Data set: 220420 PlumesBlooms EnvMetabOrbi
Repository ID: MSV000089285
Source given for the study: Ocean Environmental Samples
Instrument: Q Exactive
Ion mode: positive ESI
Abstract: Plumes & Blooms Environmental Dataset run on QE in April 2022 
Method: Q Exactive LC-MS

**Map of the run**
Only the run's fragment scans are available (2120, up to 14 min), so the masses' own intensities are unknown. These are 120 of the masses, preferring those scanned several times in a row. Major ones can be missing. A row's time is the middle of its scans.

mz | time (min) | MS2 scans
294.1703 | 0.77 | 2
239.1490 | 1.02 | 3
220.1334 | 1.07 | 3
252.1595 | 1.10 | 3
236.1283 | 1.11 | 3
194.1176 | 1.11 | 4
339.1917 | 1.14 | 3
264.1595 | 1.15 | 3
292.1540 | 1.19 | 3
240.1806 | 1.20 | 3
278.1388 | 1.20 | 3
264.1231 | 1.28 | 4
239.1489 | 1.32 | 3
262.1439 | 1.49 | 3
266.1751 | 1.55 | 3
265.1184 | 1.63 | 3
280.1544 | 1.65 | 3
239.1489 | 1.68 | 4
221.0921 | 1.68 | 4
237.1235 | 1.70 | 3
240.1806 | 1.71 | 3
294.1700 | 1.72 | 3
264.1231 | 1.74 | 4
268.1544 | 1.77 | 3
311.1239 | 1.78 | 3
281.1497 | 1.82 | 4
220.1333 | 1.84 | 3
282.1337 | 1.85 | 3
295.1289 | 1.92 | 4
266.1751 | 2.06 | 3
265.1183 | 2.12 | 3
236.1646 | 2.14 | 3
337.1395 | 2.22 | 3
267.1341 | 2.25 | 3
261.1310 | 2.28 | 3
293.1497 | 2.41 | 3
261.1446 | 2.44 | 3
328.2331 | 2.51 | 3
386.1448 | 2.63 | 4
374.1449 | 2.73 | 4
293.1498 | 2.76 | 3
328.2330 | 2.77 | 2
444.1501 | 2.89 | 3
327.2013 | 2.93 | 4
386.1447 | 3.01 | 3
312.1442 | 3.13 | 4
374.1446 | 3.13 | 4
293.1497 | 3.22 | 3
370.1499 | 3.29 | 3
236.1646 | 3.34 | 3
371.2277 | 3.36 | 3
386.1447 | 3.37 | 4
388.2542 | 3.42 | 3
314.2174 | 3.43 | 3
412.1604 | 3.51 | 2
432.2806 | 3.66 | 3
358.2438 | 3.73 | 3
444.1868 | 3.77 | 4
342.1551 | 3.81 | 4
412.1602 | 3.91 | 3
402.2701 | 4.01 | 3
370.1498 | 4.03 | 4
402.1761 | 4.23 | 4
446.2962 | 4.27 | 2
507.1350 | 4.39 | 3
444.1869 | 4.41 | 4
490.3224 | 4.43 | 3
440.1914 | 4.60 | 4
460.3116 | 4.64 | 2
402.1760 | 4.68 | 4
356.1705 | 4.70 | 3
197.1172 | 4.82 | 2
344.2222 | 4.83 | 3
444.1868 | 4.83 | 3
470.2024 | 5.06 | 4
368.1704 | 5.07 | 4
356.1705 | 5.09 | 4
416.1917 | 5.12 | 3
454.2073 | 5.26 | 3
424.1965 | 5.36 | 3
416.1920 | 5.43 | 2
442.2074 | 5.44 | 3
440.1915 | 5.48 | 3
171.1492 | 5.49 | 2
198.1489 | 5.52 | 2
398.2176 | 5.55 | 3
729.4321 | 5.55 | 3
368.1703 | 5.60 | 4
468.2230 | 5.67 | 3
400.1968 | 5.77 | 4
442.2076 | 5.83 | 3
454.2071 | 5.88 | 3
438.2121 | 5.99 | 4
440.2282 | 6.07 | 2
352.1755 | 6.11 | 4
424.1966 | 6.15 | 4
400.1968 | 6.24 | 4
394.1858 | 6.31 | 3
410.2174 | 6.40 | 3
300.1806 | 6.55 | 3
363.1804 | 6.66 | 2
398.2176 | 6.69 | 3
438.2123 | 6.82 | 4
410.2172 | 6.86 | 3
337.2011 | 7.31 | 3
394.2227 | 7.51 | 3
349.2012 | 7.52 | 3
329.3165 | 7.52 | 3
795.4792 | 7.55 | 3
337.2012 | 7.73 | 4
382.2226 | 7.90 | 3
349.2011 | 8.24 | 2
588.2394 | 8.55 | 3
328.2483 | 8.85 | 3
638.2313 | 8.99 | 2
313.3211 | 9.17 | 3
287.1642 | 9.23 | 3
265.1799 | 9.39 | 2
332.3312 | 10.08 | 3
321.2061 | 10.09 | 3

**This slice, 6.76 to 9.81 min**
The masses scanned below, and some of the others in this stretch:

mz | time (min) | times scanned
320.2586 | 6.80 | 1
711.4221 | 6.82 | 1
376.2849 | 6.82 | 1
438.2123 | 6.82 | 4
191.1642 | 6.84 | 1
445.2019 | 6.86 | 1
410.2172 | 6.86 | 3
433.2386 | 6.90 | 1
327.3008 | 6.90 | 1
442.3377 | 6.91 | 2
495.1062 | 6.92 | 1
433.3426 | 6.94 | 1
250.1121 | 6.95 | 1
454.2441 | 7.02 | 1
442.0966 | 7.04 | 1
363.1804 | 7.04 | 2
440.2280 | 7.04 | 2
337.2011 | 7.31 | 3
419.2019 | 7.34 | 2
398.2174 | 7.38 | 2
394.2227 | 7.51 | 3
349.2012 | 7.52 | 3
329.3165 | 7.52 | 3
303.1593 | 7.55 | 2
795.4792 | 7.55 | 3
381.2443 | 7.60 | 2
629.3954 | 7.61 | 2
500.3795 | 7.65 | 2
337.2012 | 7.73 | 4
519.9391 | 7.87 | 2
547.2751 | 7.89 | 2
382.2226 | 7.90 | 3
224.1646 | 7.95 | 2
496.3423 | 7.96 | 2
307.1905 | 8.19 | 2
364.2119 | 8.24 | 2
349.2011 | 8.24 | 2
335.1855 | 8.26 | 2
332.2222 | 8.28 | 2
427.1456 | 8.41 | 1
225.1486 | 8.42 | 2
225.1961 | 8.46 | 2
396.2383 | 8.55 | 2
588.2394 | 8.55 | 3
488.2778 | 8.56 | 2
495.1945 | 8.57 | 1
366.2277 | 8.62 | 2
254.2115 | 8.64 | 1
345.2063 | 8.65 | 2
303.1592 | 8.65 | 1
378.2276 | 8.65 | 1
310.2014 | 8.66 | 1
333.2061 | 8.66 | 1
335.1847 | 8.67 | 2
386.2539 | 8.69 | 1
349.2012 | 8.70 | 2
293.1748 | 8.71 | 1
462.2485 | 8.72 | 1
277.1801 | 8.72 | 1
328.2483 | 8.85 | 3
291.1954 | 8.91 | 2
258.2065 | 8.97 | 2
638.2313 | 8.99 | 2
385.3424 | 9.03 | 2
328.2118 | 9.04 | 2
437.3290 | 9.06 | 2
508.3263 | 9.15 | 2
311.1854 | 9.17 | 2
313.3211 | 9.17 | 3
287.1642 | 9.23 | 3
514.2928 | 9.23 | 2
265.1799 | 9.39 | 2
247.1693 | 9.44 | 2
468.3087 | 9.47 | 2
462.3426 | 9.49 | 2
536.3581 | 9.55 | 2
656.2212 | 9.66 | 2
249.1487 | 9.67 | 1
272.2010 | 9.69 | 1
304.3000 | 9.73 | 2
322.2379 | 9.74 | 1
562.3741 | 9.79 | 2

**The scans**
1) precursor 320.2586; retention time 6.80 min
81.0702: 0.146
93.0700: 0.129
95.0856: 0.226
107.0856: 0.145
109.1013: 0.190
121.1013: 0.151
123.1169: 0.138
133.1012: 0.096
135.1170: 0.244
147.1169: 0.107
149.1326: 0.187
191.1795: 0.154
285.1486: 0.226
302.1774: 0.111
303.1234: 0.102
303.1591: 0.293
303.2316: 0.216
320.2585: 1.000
Ion formula C20H34NO2+; adduct and structure open.
Fragment ions: 320.2585 = C20H34NO2+ (precursor); 303.2316 = C20H31O2+ loss of NH3; 191.1795 = C14H23+; 149.1326 = C11H17+; 147.1169 = C11H15+; 135.1170 = C10H15+; 123.1169 = C9H15+; 121.1013 = C9H13+; 109.1013 = C8H13+; 107.0856 = C8H11+; 95.0856 = C7H11+; 93.0700 = C7H9+; 81.0702 = C6H9+

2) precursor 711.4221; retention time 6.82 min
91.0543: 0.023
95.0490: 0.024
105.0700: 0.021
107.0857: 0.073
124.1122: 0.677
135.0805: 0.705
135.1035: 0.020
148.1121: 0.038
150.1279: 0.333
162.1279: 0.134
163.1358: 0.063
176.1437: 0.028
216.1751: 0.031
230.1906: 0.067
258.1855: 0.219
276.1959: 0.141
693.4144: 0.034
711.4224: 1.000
Tentative formulas, best first: C40H59N2O9+ 0.54. If right, neutral C40H58N2O9, [M+H]+. Assuming C40H59N2O9+: fragments: 276.1959 C17H26NO2+, 258.1855 C17H24NO+, 230.1906 C16H24N+, 216.1751 C15H22N+, 162.1279 C11H16N+, 150.1279 C10H16N+, 148.1121 C10H14N+, 135.0805 C9H11O+, 124.1122 C8H14N+, 107.0857 C8H11+.

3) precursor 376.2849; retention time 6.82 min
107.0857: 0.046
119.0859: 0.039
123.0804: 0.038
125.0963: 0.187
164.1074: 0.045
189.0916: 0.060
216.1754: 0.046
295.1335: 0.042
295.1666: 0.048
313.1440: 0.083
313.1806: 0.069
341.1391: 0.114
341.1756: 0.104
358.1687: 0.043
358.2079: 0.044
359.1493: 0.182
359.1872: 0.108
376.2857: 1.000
Small ions: 164.1074 C10H14NO+, 125.0963 C8H13O+, 123.0804 C8H11O+, 119.0859 C9H11+, 107.0857 C8H11+.

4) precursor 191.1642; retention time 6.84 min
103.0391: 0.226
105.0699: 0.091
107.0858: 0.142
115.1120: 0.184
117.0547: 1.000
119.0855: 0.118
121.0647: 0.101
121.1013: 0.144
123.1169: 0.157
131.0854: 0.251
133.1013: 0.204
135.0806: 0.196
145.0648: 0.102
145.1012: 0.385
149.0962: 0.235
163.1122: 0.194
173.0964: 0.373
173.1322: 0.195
Tentative composition C10H23O3+. The call may need more than this one scan. Some main peaks are unassigned, so the spectrum may be mixed.

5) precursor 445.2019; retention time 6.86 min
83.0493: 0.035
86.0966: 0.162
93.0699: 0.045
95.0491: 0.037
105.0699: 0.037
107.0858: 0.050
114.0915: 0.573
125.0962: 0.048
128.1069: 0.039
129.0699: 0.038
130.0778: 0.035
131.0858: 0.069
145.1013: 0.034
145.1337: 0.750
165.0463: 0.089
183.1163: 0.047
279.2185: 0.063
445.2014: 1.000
Small ions: 145.1337 C7H17N2O+, 131.0858 C10H11+, 129.0699 C10H9+, 128.1069 C7H14NO+, 125.0962 C8H13O+, 114.0915 C6H12NO+, 107.0858 C8H11+, 93.0699 C7H9+, 86.0966 C5H12N+.

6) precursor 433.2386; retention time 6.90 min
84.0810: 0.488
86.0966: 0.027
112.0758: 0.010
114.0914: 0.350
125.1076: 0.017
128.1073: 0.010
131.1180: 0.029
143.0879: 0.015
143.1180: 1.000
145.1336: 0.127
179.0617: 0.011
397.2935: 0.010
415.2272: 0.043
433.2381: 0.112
Small ions: 145.1336 C7H17N2O+, 143.1180 C7H15N2O+, 114.0914 C6H12NO+, 84.0810 C5H10N+. Tentative formulas, best first: C21H33N6O2S+ 0.36.

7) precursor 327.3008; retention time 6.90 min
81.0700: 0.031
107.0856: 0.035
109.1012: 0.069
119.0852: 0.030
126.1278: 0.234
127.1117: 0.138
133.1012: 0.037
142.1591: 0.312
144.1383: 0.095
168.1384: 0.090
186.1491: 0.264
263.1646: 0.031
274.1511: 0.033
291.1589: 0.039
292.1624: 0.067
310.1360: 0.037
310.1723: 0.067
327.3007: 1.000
Tentative composition C19H39N2O2+.
Fragment ions: 327.3007 = C19H39N2O2+ (precursor); 186.1491 = C10H20NO2+; 168.1384 = C10H18NO+; 144.1383 = C8H18NO+; 142.1591 = C9H20N+; 127.1117 = C8H15O+; 126.1278 = C8H16N+; 119.0852 = C9H11+; 109.1012 = C8H13+; 107.0856 = C8H11+; 81.0700 = C6H9+

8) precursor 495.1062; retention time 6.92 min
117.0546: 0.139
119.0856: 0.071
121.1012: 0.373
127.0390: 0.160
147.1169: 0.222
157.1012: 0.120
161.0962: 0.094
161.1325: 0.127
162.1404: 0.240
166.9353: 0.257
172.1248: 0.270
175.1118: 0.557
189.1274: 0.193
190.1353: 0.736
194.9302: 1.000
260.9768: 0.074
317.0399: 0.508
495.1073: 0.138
Small ions: 161.1325 C12H17+, 157.1012 C12H13+, 147.1169 C11H15+, 127.0390 C6H7O3+, 121.1012 C9H13+, 119.0856 C9H11+, 117.0546 C5H9O3+.

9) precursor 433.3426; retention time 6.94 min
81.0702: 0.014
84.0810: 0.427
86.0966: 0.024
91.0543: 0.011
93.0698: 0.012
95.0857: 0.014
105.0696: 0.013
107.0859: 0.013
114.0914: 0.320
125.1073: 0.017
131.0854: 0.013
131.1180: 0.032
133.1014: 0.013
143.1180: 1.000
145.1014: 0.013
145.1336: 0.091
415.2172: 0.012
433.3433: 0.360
Tentative composition C26H45N2O3+.
Fragment ions: 433.3433 = C26H45N2O3+ (precursor); 145.1336 = C7H17N2O+; 143.1180 = C7H15N2O+; 114.0914 = C6H12NO+; 84.0810 = C5H10N+

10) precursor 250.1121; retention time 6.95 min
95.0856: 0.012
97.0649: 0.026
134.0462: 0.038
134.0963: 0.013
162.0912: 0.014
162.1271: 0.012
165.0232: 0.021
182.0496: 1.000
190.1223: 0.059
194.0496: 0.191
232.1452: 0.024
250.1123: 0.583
Likely N-(3-methylbut-2-enyl)-2-methylsulfanyl-7H-purin-6-amine, CSc1nc(NCC=C(C)C)c2[nH]cnc2n1 (C11H15N5S, [M+H]+). Likely class: Imidazopyrimidines.
Fragment ions: 250.1123 = C11H16N5S+ (precursor); 194.0496 = C7H8N5S+ loss of C4H8; 182.0496 = C6H8N5S+ loss of C5H8
Possible structures for C11H15N5S [M+H]+ (probability): N-(3-methylbut-2-enyl)-2-methylsulfanyl-7H-purin-6-amine, CSc1nc(NCC=C(C)C)c2[nH]cnc2n1 0.76; none of these 0.24

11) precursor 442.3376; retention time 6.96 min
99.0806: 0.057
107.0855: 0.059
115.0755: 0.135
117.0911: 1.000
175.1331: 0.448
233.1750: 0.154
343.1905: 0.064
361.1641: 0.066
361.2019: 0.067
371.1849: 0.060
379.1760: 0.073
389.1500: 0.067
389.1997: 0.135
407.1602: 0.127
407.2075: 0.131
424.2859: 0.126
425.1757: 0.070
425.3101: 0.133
[M+NH4]+ of C21H44O8; probably PPG (7), CC(O)COC(C)COC(C)COC(C)COC(C)COC(C)COC(C)CO or a near isomer. Likely class: Organooxygen compounds. This scan alone may not settle the call.
Fragment ions: 425.3101 = C21H45O8+ loss of NH3; 233.1750 = C12H25O4+; 175.1331 = C9H19O3+; 117.0911 = C6H13O2+; 115.0755 = C6H11O2+; 107.0855 = C8H11+; 99.0806 = C6H11O+
Possible structures for C21H44O8 [M+NH4]+ (probability): PPG (7), CC(O)COC(C)COC(C)COC(C)COC(C)COC(C)COC(C)CO 0.15; none of these 0.85

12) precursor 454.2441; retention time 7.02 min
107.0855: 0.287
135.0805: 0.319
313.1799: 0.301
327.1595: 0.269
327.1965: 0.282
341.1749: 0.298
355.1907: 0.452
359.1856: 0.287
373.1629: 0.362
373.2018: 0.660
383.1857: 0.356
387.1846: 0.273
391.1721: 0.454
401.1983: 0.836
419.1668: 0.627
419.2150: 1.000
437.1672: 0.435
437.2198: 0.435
Ion C23H36NO8+, likely [M+NH4]+ of C23H32O8; structure open.
Fragment ions: 383.1857 = C23H27O5+; 373.2018 = C22H29O5+; 359.1856 = C21H27O5+; 355.1907 = C22H27O4+; 341.1749 = C21H25O4+; 327.1965 = C21H27O3+; 327.1595 = C20H23O4+; 313.1799 = C20H25O3+; 135.0805 = C9H11O+; 107.0855 = C8H11+

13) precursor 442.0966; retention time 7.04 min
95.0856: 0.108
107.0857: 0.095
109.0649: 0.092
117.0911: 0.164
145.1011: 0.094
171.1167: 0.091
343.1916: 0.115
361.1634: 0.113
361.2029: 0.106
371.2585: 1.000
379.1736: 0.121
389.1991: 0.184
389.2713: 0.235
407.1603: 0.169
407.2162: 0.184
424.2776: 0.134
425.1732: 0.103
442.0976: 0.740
Small ions: 171.1167 C13H15+, 145.1011 C11H13+, 117.0911 C6H13O2+, 109.0649 C7H9O+, 107.0857 C8H11+, 95.0856 C7H11+.

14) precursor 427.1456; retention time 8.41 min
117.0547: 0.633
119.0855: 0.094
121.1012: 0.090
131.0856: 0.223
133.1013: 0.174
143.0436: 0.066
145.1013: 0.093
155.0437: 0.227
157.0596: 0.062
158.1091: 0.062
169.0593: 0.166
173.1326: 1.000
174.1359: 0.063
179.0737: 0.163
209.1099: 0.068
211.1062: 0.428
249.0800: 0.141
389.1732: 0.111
Small ions: 173.1326 C13H17+, 145.1013 C11H13+, 131.0856 C10H11+, 121.1012 C9H13+, 119.0855 C9H11+, 117.0547 C5H9O3+.

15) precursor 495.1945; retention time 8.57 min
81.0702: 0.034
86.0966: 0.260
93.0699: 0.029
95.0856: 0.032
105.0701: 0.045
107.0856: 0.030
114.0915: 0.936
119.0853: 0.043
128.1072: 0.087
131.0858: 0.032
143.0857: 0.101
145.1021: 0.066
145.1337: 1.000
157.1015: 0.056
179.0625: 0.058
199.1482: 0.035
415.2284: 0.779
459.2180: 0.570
Precursor loses HCl to 459.2180, HPO3 to 415.2284. Small ions: 157.1015 C12H13+, 145.1337 C7H17N2O+, 143.0857 C11H11+, 128.1072 C7H14NO+, 114.0915 C6H12NO+, 86.0966 C5H12N+.

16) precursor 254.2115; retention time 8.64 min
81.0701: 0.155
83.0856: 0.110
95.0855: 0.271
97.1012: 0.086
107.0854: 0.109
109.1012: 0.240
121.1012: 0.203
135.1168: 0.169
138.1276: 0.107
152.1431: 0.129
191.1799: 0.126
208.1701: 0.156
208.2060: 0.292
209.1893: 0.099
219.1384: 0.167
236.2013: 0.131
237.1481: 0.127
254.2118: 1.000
Ion formula C15H28NO2+; adduct and structure open.
Fragment ions: 254.2118 = C15H28NO2+ (precursor); 236.2013 = C15H26NO+ loss of H2O; 209.1893 = C14H25O+ loss of CH3NO; 208.2060 = C14H26N+ loss of CH2O2; 208.1701 = C13H22NO+ loss of C2H6O; 191.1799 = C14H23+ loss of CH5NO2; 152.1431 = C10H18N+; 138.1276 = C9H16N+; 135.1168 = C10H15+; 121.1012 = C9H13+; 109.1012 = C8H13+; 107.0854 = C8H11+; 97.1012 = C7H13+; 95.0855 = C7H11+; 83.0856 = C6H11+; 81.0701 = C6H9+

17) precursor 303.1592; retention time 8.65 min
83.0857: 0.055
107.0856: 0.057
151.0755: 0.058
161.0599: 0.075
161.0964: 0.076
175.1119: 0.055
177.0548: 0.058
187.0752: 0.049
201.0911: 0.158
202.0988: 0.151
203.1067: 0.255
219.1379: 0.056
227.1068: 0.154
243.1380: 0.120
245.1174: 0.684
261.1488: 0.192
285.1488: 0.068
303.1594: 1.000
Ion formula C18H23O4+; adduct and structure open.
Fragment ions: 303.1594 = C18H23O4+ (precursor); 285.1488 = C18H21O3+ loss of H2O; 261.1488 = C16H21O3+ loss of C2H2O; 245.1174 = C15H17O3+ loss of C3H6O; 243.1380 = C16H19O2+ loss of C2H4O2; 227.1068 = C15H15O2+ loss of C3H8O2; 219.1379 = C14H19O2+ loss of C4H4O2; 203.1067 = C13H15O2+; 202.0988 = C13H14O2+•; 201.0911 = C13H13O2+; 187.0752 = C12H11O2+; 177.0548 = C10H9O3+; 175.1119 = C12H15O+; 161.0964 = C11H13O+; 161.0599 = C10H9O2+; 151.0755 = C9H11O2+; 107.0856 = C8H11+; 83.0857 = C6H11+

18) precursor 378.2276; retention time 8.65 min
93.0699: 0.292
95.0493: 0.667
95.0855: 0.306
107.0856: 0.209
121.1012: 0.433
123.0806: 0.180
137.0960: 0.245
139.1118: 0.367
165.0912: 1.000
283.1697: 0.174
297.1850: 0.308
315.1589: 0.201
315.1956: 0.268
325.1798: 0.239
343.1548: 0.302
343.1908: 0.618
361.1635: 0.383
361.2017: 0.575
Ion formula C21H32NO5+; adduct and structure open.
Fragment ions: 361.2017 = C21H29O5+ loss of NH3; 343.1908 = C21H27O4+ loss of H2O + NH3; 325.1798 = C21H25O3+ loss of 2 H2O + NH3; 315.1956 = C20H27O3+ loss of CH5NO2; 315.1589 = C19H23O4+; 297.1850 = C20H25O2+; 283.1697 = C19H23O2+; 165.0912 = C10H13O2+; 139.1118 = C9H15O+; 137.0960 = C9H13O+; 123.0806 = C8H11O+; 121.1012 = C9H13+; 107.0856 = C8H11+; 95.0855 = C7H11+; 95.0493 = C6H7O+; 93.0699 = C7H9+

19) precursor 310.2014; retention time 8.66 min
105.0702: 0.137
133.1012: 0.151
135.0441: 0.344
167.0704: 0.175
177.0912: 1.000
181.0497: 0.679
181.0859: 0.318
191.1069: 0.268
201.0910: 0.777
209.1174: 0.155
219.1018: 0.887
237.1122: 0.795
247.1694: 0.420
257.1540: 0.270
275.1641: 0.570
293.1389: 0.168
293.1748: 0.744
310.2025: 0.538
Ion C17H28NO4+, likely [M+NH4]+ of C17H24O4; structure open.
Fragment ions: 310.2025 = C17H28NO4+ (precursor); 293.1748 = C17H25O4+ loss of NH3; 275.1641 = C17H23O3+ loss of H2O + NH3; 257.1540 = C17H21O2+ loss of 2 H2O + NH3; 247.1694 = C16H23O2+ loss of CH5NO2; 237.1122 = C13H17O4+ loss of C4H11N; 209.1174 = C12H17O3+; 191.1069 = C12H15O2+; 181.0859 = C10H13O3+; 181.0497 = C9H9O4+; 177.0912 = C11H13O2+; 167.0704 = C9H11O3+; 135.0441 = C8H7O2+; 105.0702 = C8H9+

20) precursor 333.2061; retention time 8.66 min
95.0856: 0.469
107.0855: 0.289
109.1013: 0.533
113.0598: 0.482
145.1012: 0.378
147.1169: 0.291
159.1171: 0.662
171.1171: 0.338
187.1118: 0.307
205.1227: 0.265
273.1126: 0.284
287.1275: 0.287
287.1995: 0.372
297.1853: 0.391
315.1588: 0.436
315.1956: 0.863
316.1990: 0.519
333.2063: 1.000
Ion formula C20H29O4+; adduct and structure open.
Fragment ions: 333.2063 = C20H29O4+ (precursor); 315.1956 = C20H27O3+ loss of H2O; 297.1853 = C20H25O2+ loss of 2 H2O; 205.1227 = C13H17O2+; 187.1118 = C13H15O+; 171.1171 = C13H15+; 159.1171 = C12H15+; 147.1169 = C11H15+; 145.1012 = C11H13+; 113.0598 = C6H9O2+; 109.1013 = C8H13+; 107.0855 = C8H11+; 95.0856 = C7H11+

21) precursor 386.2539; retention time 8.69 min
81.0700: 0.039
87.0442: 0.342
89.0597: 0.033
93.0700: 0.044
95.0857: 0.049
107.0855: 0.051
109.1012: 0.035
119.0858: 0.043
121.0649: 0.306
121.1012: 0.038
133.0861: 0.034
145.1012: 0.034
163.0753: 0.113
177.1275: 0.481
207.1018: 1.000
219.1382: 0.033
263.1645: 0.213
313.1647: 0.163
Likely Cc1cc(CCC(=O)OCCOCCOCCO)cc(C(C)(C)C)c1O (C20H32O6, [M+NH4]+). Likely class: Benzene and substituted derivatives.
Fragment ions: 313.1647 = C16H25O6+ loss of C4H11N; 207.1018 = C12H15O3+; 177.1275 = C12H17O+; 163.0753 = C10H11O2+; 121.0649 = C8H9O+; 119.0858 = C9H11+; 107.0855 = C8H11+; 95.0857 = C7H11+; 93.0700 = C7H9+; 87.0442 = C4H7O2+
Possible structures for C20H32O6 [M+NH4]+ (probability): Cc1cc(CCC(=O)OCCOCCOCCO)cc(C(C)(C)C)c1O 0.78; none of these 0.22

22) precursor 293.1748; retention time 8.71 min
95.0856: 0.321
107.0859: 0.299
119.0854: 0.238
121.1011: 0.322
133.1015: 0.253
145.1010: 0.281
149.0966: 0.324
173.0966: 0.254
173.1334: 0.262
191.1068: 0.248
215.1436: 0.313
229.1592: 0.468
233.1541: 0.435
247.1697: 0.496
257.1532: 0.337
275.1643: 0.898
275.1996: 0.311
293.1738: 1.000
Appears at about the same time as scan 19, and the two masses fit one molecule, C17H24O4, as [M+NH4]+ there and [M+H]+ here. That would make the ion C17H25O4+.
Fragment ions: 293.1738 = C17H25O4+ (precursor); 275.1643 = C17H23O3+ loss of H2O; 257.1532 = C17H21O2+ loss of 2 H2O; 247.1697 = C16H23O2+ loss of CH2O2; 233.1541 = C15H21O2+ loss of C2H4O2; 229.1592 = C16H21O+ loss of CH2O2 + H2O; 215.1436 = C15H19O+ loss of C2H6O3; 191.1068 = C12H15O2+; 173.1334 = C13H17+; 173.0966 = C12H13O+; 149.0966 = C10H13O+; 145.1010 = C11H13+; 121.1011 = C9H13+; 119.0854 = C9H11+; 107.0859 = C8H11+; 95.0856 = C7H11+

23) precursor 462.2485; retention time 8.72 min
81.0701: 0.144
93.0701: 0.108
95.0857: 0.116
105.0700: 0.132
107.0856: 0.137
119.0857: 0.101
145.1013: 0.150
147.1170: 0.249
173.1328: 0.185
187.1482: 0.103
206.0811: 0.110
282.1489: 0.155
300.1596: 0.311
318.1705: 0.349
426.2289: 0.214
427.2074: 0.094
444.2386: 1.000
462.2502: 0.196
Ion C25H36NO7+, likely [M+H]+ of C25H35NO7; structure open.
Fragment ions: 462.2502 = C25H36NO7+ (precursor); 444.2386 = C25H34NO6+ loss of H2O; 426.2289 = C25H32NO5+ loss of 2 H2O; 318.1705 = C18H24NO4+; 300.1596 = C18H22NO3+; 282.1489 = C18H20NO2+; 206.0811 = C11H12NO3+; 187.1482 = C14H19+; 173.1328 = C13H17+; 147.1170 = C11H15+; 145.1013 = C11H13+; 119.0857 = C9H11+; 107.0856 = C8H11+; 105.0700 = C8H9+; 95.0857 = C7H11+; 93.0701 = C7H9+; 81.0701 = C6H9+

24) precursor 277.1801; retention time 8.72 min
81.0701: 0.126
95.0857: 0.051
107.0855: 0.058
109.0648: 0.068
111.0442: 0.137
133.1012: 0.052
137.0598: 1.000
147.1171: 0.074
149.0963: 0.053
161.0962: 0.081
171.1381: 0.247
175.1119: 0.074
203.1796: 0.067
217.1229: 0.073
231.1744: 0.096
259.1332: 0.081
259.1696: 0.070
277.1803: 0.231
Ion formula C17H25O3+; adduct and structure open.
Fragment ions: 277.1803 = C17H25O3+ (precursor); 259.1696 = C17H23O2+ loss of H2O; 231.1744 = C16H23O+ loss of CH2O2; 217.1229 = C14H17O2+ loss of C3H8O; 203.1796 = C15H23+ loss of C2H2O3; 175.1119 = C12H15O+; 171.1381 = C10H19O2+; 161.0962 = C11H13O+; 149.0963 = C10H13O+; 147.1171 = C11H15+; 137.0598 = C8H9O2+; 111.0442 = C6H7O2+; 109.0648 = C7H9O+; 107.0855 = C8H11+; 95.0857 = C7H11+; 81.0701 = C6H9+

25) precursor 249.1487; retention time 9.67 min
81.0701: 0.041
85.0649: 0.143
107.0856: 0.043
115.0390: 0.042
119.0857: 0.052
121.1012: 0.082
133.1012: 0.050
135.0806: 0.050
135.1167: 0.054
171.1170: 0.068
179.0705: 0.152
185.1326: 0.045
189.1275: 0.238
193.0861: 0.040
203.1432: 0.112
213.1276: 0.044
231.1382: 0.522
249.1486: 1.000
Ion formula C15H21O3+; adduct and structure open.
Fragment ions: 249.1486 = C15H21O3+ (precursor); 231.1382 = C15H19O2+ loss of H2O; 213.1276 = C15H17O+ loss of 2 H2O; 203.1432 = C14H19O+ loss of CH2O2; 193.0861 = C11H13O3+ loss of C4H8; 189.1275 = C13H17O+ loss of C2H4O2; 185.1326 = C14H17+ loss of CH2O2 + H2O; 179.0705 = C10H11O3+ loss of C5H10; 171.1170 = C13H15+ loss of C2H6O3; 135.1167 = C10H15+; 135.0806 = C9H11O+; 121.1012 = C9H13+; 119.0857 = C9H11+; 115.0390 = C5H7O3+; 107.0856 = C8H11+; 85.0649 = C5H9O+; 81.0701 = C6H9+

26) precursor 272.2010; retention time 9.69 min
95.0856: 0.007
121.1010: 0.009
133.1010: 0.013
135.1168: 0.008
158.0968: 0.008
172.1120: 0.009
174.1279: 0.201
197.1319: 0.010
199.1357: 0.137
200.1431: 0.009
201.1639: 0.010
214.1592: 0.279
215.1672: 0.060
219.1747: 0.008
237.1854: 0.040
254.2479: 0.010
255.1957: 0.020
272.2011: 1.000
Tentative composition C18H26NO+.
Fragment ions: 272.2011 = C18H26NO+ (precursor); 215.1672 = C15H21N+•; 214.1592 = C15H20N+ loss of C3H6O; 199.1357 = C14H17N+•; 174.1279 = C12H16N+ loss of C6H10O

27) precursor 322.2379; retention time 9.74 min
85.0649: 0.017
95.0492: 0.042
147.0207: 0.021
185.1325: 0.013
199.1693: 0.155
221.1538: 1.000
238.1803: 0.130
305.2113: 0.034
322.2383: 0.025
Tentative composition C19H32NO3+.
Fragment ions: 322.2383 = C19H32NO3+ (precursor); 238.1803 = C14H24NO2+ loss of C5H8O; 221.1538 = C14H21O2+; 199.1693 = C12H23O2+; 95.0492 = C6H7O+

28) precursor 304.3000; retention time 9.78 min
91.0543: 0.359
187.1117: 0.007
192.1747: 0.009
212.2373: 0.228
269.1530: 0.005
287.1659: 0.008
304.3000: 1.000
Benzododecinium, CCCCCCCCCCCC[N+](C)(C)Cc1ccccc1 or a close isomer (C21H38N, [M]+). Likely class: Benzene and substituted derivatives.
Fragment ions: 304.3000 = C21H38N+ (precursor); 212.2373 = C14H30N+ loss of C7H8; 91.0543 = C7H7+

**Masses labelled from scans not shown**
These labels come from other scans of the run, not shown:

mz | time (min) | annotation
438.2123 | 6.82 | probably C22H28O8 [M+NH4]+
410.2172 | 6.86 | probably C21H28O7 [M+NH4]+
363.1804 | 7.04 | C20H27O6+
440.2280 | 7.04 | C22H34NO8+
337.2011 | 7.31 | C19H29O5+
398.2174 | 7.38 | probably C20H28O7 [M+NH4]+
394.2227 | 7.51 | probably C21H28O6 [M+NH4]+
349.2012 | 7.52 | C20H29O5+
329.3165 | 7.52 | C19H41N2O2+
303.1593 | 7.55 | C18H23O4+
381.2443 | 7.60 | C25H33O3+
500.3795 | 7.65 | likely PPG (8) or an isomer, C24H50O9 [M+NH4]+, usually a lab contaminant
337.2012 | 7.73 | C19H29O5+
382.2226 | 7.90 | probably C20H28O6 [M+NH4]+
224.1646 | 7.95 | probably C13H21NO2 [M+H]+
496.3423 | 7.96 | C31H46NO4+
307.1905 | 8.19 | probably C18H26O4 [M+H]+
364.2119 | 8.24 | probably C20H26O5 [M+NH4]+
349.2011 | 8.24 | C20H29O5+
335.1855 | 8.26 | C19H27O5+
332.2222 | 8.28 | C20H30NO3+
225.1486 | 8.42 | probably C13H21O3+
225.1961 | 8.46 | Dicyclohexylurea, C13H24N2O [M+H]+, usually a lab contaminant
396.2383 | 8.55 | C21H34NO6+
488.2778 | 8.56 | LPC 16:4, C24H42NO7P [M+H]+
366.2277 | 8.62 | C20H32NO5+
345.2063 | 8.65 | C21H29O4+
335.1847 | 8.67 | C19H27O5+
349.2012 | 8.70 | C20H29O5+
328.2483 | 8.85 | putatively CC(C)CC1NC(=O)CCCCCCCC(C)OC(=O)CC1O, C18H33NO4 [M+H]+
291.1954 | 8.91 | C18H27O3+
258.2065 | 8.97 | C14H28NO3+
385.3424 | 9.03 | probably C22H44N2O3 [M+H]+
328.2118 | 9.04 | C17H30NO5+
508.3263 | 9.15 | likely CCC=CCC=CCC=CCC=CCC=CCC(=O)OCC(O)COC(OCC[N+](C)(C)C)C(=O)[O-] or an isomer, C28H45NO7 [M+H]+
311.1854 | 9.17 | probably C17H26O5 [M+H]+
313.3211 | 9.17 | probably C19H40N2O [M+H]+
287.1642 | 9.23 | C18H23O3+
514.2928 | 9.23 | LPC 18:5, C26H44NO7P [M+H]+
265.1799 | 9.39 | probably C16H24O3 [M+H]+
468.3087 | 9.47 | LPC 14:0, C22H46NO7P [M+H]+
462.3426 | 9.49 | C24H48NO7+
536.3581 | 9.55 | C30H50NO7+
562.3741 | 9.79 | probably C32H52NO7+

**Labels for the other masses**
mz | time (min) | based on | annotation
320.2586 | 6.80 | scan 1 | C20H34NO2+
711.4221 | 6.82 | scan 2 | unknown
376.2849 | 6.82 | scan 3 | unknown
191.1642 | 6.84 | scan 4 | tentatively C10H23O3+ (the spectrum may be mixed)
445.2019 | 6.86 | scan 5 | unknown
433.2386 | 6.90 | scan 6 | unknown
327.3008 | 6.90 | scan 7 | tentatively C19H39N2O2+
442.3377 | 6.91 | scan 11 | likely PPG (7) or an isomer, C21H44O8 [M+NH4]+, usually a lab contaminant
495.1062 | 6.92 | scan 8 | unknown
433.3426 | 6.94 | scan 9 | tentatively C26H45N2O3+
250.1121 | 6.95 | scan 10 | likely N-(3-methylbut-2-enyl)-2-methylsulfanyl-7H-purin-6-amine, C11H15N5S [M+H]+
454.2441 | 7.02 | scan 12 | probably C23H32O8 [M+NH4]+
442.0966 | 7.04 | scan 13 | unknown
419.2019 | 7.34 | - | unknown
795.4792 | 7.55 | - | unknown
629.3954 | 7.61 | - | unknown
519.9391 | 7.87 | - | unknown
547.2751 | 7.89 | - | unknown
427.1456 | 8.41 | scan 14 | unknown
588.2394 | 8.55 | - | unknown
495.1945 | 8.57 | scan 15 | unknown
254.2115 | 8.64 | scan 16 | C15H28NO2+
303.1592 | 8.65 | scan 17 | C18H23O4+
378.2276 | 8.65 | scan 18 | C21H32NO5+
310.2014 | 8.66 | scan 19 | probably C17H24O4 [M+NH4]+
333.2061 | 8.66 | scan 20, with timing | probably [M+H-2H2O]+ of the molecule that gives 386.2539 (likely Cc1cc(CCC(=O)OCCOCCOCCO)cc(C(C)(C)C)c1O), usually a lab contaminant
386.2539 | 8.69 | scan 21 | likely Cc1cc(CCC(=O)OCCOCCOCCO)cc(C(C)(C)C)c1O, C20H32O6 [M+NH4]+, usually a lab contaminant
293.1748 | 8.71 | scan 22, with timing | probably [M+H]+ of the molecule that gives 310.2014 (C17H24O4)
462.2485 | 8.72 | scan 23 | probably C25H35NO7 [M+H]+
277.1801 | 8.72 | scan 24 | C17H25O3+
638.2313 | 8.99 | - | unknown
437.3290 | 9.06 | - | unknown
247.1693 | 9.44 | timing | probably [M+H-H2O]+ of the molecule that gives 265.1799 (C16H24O3)
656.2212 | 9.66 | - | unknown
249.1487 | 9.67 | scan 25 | C15H21O3+
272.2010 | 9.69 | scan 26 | tentatively C18H26NO+
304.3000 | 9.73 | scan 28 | Benzododecinium or an isomer, C21H38N [M]+, usually a lab contaminant
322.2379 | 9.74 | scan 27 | tentatively C19H32NO3+

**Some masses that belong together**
- At 8.66 min, 2 masses probably come from one molecule, C17H24O4: 310.2014 [M+NH4]+ and 293.1748 [M+H]+.
- At 8.69 min, 2 masses probably come from one molecule, likely Cc1cc(CCC(=O)OCCOCCOCCO)cc(C(C)(C)C)c1O (C20H32O6), usually a lab contaminant: 386.2539 [M+NH4]+ and 333.2061 [M+H-2H2O]+.
- At 9.39 min, 2 masses probably come from one molecule, C16H24O3: 265.1799 [M+H]+ and 247.1693 [M+H-H2O]+.